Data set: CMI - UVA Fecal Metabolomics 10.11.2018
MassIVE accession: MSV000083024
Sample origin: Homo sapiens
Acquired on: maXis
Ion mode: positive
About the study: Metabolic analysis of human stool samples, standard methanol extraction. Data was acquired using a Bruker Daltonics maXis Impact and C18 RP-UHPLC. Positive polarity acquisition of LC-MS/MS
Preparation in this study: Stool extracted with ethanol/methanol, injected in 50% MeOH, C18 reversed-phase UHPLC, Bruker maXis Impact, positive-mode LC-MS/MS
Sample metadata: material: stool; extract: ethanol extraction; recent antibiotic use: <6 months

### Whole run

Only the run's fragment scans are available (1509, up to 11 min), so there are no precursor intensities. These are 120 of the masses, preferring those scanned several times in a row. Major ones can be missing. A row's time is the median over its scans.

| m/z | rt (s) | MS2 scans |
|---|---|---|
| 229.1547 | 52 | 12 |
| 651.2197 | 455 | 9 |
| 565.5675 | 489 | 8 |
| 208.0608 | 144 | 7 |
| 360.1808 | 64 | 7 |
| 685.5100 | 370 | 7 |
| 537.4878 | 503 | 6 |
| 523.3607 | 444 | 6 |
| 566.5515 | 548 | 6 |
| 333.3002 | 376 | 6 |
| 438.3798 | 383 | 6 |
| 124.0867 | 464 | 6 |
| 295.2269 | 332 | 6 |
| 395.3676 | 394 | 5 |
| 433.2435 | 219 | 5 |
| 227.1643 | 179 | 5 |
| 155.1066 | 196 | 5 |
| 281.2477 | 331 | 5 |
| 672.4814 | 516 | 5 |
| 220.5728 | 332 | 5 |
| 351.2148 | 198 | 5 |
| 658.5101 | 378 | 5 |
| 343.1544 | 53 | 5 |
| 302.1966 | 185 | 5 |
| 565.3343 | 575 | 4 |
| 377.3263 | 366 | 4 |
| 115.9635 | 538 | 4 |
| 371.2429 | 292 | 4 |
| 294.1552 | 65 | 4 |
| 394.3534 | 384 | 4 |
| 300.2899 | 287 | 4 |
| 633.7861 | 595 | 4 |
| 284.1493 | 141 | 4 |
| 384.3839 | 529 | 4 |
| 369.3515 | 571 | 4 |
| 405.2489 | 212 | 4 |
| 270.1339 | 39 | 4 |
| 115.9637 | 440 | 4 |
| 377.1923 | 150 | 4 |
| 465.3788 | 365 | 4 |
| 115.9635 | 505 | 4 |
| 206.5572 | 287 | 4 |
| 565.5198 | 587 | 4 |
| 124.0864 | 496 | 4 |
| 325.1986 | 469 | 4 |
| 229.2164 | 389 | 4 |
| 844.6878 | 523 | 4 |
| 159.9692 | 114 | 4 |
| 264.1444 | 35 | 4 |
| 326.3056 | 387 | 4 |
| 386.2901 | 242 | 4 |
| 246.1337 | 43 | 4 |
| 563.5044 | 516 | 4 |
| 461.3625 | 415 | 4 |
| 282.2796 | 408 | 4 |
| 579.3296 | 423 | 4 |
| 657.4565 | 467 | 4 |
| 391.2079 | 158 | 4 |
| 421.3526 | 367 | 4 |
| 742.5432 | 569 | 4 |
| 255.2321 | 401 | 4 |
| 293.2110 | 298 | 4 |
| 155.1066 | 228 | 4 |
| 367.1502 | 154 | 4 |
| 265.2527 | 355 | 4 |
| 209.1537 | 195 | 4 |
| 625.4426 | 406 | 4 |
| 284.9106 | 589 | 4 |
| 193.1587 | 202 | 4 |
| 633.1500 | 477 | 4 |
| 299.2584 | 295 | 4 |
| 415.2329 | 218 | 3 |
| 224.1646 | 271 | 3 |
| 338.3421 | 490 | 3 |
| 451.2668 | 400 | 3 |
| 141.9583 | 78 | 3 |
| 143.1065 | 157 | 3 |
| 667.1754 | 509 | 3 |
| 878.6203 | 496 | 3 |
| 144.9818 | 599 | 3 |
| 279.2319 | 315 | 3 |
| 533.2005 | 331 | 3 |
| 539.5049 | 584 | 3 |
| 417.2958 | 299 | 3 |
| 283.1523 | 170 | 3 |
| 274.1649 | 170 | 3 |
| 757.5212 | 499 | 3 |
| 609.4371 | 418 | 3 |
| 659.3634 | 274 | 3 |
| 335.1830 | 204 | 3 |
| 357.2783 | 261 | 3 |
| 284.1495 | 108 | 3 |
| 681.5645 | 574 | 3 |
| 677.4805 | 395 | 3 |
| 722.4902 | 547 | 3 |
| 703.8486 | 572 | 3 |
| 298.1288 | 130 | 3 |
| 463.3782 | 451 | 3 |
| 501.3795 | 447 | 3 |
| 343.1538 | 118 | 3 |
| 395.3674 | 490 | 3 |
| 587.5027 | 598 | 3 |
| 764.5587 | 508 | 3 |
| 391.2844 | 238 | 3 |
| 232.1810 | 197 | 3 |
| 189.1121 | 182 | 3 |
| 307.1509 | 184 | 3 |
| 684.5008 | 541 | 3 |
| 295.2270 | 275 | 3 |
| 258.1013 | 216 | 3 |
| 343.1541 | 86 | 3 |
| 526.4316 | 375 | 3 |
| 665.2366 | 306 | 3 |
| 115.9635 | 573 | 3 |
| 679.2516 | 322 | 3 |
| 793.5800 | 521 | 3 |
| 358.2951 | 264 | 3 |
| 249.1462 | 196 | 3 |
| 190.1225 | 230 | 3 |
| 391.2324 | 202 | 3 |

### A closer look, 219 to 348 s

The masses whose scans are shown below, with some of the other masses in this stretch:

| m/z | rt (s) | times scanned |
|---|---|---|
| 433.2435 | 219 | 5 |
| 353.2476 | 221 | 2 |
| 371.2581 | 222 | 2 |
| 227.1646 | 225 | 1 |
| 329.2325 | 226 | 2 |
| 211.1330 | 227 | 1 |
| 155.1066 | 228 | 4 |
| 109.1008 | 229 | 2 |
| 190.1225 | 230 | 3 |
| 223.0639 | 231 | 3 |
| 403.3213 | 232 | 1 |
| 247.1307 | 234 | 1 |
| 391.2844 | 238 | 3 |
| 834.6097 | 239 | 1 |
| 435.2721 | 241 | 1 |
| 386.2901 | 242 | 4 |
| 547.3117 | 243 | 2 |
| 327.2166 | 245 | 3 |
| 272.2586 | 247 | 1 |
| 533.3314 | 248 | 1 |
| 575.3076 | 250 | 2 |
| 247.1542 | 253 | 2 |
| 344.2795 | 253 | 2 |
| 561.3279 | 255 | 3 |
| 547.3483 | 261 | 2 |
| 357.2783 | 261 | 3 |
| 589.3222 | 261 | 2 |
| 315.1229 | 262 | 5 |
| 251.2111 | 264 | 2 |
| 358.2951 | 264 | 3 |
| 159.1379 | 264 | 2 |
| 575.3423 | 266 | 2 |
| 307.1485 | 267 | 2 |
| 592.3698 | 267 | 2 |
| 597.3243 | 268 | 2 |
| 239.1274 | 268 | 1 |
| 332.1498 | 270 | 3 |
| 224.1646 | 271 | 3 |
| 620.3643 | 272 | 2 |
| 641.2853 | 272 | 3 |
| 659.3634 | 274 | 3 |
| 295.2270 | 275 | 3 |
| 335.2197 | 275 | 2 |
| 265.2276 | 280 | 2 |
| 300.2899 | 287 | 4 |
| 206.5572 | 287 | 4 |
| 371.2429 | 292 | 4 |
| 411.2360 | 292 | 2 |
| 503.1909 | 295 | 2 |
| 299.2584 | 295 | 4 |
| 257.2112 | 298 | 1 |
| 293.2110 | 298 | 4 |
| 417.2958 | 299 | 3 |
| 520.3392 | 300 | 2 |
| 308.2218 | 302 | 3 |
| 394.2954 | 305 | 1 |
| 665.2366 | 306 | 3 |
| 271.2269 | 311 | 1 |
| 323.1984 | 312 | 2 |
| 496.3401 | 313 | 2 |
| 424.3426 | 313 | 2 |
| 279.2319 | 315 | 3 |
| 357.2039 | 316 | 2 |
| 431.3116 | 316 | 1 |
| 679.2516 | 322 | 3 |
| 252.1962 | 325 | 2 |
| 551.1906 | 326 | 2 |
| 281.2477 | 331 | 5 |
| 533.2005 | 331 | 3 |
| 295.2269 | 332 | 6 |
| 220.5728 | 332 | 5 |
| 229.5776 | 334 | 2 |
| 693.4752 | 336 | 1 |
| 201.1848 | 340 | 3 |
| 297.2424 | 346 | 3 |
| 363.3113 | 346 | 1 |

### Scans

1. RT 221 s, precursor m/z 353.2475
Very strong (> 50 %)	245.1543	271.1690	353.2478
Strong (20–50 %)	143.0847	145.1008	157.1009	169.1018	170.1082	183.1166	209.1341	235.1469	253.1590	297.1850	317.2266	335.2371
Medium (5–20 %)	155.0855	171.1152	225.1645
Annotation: Ion formula C24H33O2+; adduct and structure open. (p = 1.00). Likely class: Steroids and steroid derivatives.
Peaks:
  m/z 353.2478 precursor
  m/z 335.2371 C24H31O+ (loss of H2O)
  m/z 317.2266 C24H29+ (loss of 2 H2O)
  m/z 297.1850 C20H25O2+ (loss of C4H8)
  m/z 271.1690 C18H23O2+ (loss of C6H10)
  m/z 253.1590 C18H21O+
  m/z 235.1469 C18H19+
  m/z 183.1166 C14H15+
  m/z 170.1082 C13H14+•
  m/z 169.1018 C13H13+
  m/z 157.1009 C12H13+
  m/z 155.0855 C12H11+
  m/z 145.1008 C11H13+
  m/z 143.0847 C11H11+

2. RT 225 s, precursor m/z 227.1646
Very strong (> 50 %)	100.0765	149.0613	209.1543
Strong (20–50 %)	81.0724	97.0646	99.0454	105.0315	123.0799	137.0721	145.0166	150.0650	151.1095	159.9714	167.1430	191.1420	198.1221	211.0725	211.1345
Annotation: Ion formula C13H23O3+; adduct and structure open.

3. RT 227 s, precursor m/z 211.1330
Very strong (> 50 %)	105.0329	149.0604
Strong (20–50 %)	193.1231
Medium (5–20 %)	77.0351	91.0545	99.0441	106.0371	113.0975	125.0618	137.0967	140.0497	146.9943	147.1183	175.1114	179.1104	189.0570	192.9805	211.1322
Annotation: Ion formula C12H19O3+; adduct and structure open. (p = 0.91).
Peaks:
  m/z 211.1322 precursor
  m/z 175.1114 C12H15O+ (loss of 2 H2O)
  m/z 149.0604 C9H9O2+
  m/z 137.0967 C9H13O+ (loss of C3H6O2)
  m/z 105.0329 C7H5O+
  m/z 99.0441 C5H7O2+
  m/z 91.0545 C7H7+

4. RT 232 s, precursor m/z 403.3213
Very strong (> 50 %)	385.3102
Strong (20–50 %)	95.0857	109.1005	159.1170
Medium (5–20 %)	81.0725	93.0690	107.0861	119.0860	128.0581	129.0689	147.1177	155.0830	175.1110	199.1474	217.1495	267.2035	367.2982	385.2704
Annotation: Ion formula C26H43O3+; adduct and structure open. (p = 0.98).
Peaks:
  m/z 385.3102 C26H41O2+ (loss of H2O)
  m/z 367.2982 C26H39O+ (loss of 2 H2O)
  m/z 199.1474 C15H19+
  m/z 175.1110 C12H15O+
  m/z 159.1170 C12H15+
  m/z 129.0689 C10H9+
  m/z 119.0860 C9H11+
  m/z 109.1005 C8H13+
  m/z 107.0861 C8H11+
  m/z 95.0857 C7H11+
  m/z 93.0690 C7H9+

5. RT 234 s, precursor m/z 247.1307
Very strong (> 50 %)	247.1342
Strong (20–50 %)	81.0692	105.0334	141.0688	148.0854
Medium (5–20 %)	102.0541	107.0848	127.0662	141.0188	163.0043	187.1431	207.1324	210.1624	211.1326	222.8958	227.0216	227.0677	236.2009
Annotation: By mass alone: 107.0848 C8H11+, 81.0692 C6H9+. No confident formula. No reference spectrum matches.

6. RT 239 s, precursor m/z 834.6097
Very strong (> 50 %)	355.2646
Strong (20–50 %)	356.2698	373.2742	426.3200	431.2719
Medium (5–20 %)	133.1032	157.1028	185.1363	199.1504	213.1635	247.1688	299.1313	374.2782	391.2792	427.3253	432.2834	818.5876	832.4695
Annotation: Ion formula C48H84NO10+; adduct and structure open.

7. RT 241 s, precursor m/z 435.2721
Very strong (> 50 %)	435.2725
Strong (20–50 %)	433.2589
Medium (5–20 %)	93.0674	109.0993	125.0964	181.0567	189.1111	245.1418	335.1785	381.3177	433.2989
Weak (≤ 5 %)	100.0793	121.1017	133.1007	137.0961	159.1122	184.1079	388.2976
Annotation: By mass alone: 159.1122 C7H15N2O2+, 137.0961 C9H13O+, 133.1007 C10H13+, 125.0964 C8H13O+. No confident formula. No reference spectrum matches.

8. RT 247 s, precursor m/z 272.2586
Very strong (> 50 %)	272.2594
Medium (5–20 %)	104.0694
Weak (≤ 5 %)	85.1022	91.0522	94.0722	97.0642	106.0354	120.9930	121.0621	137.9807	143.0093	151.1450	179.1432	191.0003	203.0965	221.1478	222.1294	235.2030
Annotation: Tentative composition C16H34NO2+.

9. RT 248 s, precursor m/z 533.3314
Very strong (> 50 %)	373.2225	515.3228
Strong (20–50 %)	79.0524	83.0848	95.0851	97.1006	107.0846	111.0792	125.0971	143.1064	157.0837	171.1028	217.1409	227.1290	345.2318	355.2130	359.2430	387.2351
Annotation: By mass alone: 143.1064 C8H15O2+, 97.1006 C7H13+, 95.0851 C7H11+. No confident formula. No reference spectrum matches.

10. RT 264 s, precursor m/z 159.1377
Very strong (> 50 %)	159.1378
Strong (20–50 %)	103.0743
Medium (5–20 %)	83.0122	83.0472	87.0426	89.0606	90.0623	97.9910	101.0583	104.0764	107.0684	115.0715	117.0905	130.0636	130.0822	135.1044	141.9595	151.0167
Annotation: Ion formula C9H19O2+; adduct and structure open. This scan alone may not settle the call.

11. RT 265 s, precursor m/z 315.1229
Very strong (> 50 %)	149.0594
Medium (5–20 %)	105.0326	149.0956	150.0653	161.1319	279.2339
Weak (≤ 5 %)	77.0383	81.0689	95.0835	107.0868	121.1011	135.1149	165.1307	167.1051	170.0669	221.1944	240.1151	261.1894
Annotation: Tentatively Diethylene glycol dibenzoate, O=C(OCCOCCOC(=O)c1ccccc1)c1ccccc1 or a related isomer (C18H18O5, [M+H]+). (p = 0.58).
Peaks:
  m/z 149.0956 C10H13O+
  m/z 149.0594 C9H9O2+
  m/z 105.0326 C7H5O+
  m/z 81.0689 C6H9+
  m/z 77.0383 C6H5+
Chance of each structure for C18H18O5 [M+H]+:
  Diethylene glycol dibenzoate, O=C(OCCOCCOC(=O)c1ccccc1)c1ccccc1 (0.43)
  none of these (0.57)

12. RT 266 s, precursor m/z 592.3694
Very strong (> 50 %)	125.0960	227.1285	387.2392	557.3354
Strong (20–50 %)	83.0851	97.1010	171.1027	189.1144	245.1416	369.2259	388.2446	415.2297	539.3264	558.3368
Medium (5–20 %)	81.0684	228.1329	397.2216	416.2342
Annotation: Ion formula C29H54NO11+; adduct and structure open.

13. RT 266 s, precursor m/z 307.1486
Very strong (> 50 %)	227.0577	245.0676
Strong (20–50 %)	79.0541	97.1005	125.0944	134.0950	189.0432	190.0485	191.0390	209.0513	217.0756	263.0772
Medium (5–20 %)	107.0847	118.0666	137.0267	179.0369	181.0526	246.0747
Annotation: By mass alone: 97.1005 C7H13+, 79.0541 C6H7+. No confident formula. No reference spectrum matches.

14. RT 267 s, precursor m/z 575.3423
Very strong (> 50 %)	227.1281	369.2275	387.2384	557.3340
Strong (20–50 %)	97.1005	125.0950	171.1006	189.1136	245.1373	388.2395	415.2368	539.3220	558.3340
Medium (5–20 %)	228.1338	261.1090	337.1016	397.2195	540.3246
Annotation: Tentative composition C29H51O11+.

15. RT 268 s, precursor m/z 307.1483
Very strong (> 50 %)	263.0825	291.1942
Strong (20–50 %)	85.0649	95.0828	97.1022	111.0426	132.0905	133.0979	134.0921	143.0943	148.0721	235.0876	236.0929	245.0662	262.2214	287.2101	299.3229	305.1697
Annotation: By mass alone: 85.0649 C5H9O+. No confident formula. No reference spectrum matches.

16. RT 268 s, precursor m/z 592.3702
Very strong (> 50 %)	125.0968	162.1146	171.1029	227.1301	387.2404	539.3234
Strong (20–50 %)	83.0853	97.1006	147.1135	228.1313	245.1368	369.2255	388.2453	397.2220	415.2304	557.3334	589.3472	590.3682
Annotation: Ion formula C29H54NO11+; adduct and structure open. This scan alone may not settle the call.

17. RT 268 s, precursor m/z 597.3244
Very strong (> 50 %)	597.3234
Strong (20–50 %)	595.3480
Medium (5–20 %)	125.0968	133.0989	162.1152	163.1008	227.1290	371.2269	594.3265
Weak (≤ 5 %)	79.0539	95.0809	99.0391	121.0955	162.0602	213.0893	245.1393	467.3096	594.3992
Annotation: Tentative composition C29H50NaO11+. Another ion of the same compound would help confirm this.

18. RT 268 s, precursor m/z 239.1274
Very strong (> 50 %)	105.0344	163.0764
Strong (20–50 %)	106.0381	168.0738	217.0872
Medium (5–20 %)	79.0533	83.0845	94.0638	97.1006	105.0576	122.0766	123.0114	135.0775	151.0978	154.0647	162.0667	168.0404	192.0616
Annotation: Tentative composition C13H19O4+.

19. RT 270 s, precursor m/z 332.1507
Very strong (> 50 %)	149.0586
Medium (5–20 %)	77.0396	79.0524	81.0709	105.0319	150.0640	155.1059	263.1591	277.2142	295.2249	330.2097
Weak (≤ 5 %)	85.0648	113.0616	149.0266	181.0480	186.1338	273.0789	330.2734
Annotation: Tentative composition C18H22NO5+. This scan alone may not settle the call. (p = 0.90).
Peaks:
  m/z 155.1059 C9H15O2+
  m/z 149.0586 C9H9O2+
  m/z 85.0648 C5H9O+

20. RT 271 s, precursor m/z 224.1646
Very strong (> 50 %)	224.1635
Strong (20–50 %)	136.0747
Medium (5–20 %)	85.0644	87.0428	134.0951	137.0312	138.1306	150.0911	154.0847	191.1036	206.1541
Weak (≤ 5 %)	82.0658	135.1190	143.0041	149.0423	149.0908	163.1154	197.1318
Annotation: Ion C13H22NO2+, likely [M+H]+ of C13H21NO2; structure open.

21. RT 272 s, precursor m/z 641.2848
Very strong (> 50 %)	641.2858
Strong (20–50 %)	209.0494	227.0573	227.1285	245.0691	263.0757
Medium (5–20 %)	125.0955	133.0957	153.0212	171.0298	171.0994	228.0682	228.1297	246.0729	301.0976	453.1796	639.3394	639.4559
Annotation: By mass alone: 125.0955 C8H13O+. No confident formula. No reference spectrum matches.

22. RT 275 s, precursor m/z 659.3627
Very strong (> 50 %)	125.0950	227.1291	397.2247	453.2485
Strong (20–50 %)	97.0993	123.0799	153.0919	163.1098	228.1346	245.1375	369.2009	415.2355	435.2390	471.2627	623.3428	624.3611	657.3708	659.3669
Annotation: By mass alone: 123.0799 C8H11O+. No confident formula. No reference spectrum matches.

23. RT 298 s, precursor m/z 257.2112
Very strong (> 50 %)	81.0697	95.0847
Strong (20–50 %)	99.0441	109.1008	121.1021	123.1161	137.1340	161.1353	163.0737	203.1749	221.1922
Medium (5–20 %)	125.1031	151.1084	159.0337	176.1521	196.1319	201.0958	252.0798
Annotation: Ion formula C15H29O3+; adduct and structure open. Some main peaks are unassigned, so the spectrum may be mixed.

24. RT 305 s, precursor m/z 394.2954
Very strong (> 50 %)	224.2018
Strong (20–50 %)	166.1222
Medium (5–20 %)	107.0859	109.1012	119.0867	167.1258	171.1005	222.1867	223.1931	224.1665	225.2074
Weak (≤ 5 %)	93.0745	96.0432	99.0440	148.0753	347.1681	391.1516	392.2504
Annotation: Tentative composition C23H40NO4+.

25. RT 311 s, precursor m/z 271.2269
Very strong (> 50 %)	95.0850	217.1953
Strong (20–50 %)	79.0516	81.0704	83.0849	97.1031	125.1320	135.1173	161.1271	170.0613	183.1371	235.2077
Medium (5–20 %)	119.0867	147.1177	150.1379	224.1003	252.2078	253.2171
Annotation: Ion formula C16H31O3+; adduct and structure open.

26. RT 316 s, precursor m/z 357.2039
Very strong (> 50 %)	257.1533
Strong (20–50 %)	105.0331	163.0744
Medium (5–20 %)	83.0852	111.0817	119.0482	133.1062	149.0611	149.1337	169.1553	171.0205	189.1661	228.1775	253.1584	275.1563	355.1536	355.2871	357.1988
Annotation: Tentative composition C20H30NaO4+. (p = 0.83).
Peaks:
  m/z 357.1988 precursor
  m/z 257.1533 C17H21O2+
  m/z 253.1584 C18H21O+
  m/z 163.0744 C10H11O2+
  m/z 119.0482 C8H7O+
  m/z 105.0331 C7H5O+
  m/z 83.0852 C6H11+

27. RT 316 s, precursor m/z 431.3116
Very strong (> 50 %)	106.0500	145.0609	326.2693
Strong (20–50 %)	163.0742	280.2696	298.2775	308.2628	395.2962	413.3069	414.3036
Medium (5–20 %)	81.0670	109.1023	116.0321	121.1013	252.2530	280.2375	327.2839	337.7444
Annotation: Tentative composition C22H43N2O6+.

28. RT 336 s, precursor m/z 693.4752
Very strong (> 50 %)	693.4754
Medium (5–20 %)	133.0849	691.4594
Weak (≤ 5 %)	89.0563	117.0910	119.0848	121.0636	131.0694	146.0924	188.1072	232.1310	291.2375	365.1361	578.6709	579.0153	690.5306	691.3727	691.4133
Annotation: By mass alone: 146.0924 C5H12N3O2+, 119.0848 C9H11+, 117.0910 C6H13O2+. No confident formula. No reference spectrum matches.

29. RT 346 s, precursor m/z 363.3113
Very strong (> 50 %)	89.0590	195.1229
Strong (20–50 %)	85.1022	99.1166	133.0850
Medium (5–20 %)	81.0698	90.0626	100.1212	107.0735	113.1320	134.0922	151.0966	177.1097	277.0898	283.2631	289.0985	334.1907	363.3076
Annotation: Tentatively 3,6,9,12-Tetraoxatetracosan-1-ol, CCCCCCCCCCCCOCCOCCOCCOCCO or a related isomer (C20H42O5, [M+H]+). (p = 0.54). Likely class: Organooxygen compounds.
Peaks:
  m/z 363.3076 precursor
  m/z 283.2631 C18H35O2+
  m/z 195.1229 C8H19O5+
  m/z 151.0966 C6H15O4+
  m/z 113.1320 C8H17+
  m/z 99.1166 C7H15+
  m/z 81.0698 C6H9+
Chance of each structure for C20H42O5 [M+H]+:
  3,6,9,12-Tetraoxatetracosan-1-ol, CCCCCCCCCCCCOCCOCCOCCOCCO (0.39)
  none of these (0.61)

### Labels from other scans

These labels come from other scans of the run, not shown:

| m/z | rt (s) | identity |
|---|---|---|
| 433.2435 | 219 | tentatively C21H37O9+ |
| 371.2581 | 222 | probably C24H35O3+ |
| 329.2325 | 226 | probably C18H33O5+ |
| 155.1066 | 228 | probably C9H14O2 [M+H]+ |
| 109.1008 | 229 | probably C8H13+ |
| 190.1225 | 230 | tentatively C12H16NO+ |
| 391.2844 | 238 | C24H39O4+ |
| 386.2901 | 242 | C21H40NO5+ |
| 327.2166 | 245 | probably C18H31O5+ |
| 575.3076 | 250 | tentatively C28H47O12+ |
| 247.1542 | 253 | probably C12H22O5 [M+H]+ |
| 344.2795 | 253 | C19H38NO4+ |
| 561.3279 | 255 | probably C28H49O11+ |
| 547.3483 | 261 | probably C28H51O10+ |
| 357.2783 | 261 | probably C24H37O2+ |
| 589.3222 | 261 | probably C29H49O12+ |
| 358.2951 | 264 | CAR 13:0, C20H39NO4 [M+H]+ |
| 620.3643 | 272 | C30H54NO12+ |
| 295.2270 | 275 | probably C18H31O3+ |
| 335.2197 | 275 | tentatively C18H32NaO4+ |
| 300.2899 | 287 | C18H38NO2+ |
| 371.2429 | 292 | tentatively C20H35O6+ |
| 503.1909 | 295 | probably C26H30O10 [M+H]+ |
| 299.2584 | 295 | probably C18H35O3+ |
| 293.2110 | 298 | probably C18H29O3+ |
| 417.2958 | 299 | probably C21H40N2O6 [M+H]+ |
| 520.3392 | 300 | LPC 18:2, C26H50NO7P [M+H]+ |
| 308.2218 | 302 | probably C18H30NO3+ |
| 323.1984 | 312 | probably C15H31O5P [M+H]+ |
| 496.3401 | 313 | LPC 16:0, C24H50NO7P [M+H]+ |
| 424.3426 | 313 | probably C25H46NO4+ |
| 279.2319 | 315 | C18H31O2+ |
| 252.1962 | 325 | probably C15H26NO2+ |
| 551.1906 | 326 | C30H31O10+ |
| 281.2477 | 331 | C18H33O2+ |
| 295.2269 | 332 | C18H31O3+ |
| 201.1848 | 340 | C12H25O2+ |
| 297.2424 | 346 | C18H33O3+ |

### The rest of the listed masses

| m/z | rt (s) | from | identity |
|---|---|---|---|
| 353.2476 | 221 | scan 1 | C24H33O2+ |
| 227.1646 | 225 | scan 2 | probably C13H23O3+ |
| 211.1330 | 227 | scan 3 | C12H19O3+ |
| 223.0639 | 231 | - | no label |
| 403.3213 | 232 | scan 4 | C26H43O3+ |
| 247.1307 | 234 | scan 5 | no label |
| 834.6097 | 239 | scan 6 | probably C48H84NO10+ |
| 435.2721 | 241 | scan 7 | no label |
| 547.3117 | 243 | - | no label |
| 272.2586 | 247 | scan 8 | tentatively C16H34NO2+ |
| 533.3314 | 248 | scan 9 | no label |
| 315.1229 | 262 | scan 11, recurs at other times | tentatively Diethylene glycol dibenzoate or an isomer, C18H18O5 [M+H]+, usually a lab contaminant (perhaps background, or a peak's tail) |
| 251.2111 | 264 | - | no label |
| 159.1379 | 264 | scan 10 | probably C9H19O2+ |
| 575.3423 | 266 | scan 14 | tentatively C29H51O11+ |
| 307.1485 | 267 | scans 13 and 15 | no label |
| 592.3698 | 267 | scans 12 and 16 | probably C29H54NO11+ |
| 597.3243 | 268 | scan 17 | tentatively C29H50NaO11+ |
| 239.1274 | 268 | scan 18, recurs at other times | tentatively C13H19O4+ (perhaps background, or a peak's tail) |
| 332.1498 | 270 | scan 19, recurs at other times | tentatively C18H22NO5+ (perhaps background, or a peak's tail) |
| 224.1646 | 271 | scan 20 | probably C13H21NO2 [M+H]+ |
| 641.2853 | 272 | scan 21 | no label |
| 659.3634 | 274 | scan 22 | no label |
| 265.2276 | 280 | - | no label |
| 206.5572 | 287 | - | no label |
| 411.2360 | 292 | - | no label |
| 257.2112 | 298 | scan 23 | probably C15H29O3+ (the spectrum may be mixed) |
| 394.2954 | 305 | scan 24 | tentatively C23H40NO4+ |
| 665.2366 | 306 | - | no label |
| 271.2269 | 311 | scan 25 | probably C16H31O3+ |
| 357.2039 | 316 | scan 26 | tentatively C20H30NaO4+ |
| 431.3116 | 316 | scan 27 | tentatively C22H43N2O6+ |
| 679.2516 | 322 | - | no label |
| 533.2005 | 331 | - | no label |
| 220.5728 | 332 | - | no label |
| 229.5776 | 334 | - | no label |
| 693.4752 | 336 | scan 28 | no label |
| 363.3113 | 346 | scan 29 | tentatively 3,6,9,12-Tetraoxatetracosan-1-ol or an isomer, C20H42O5 [M+H]+, usually a lab contaminant |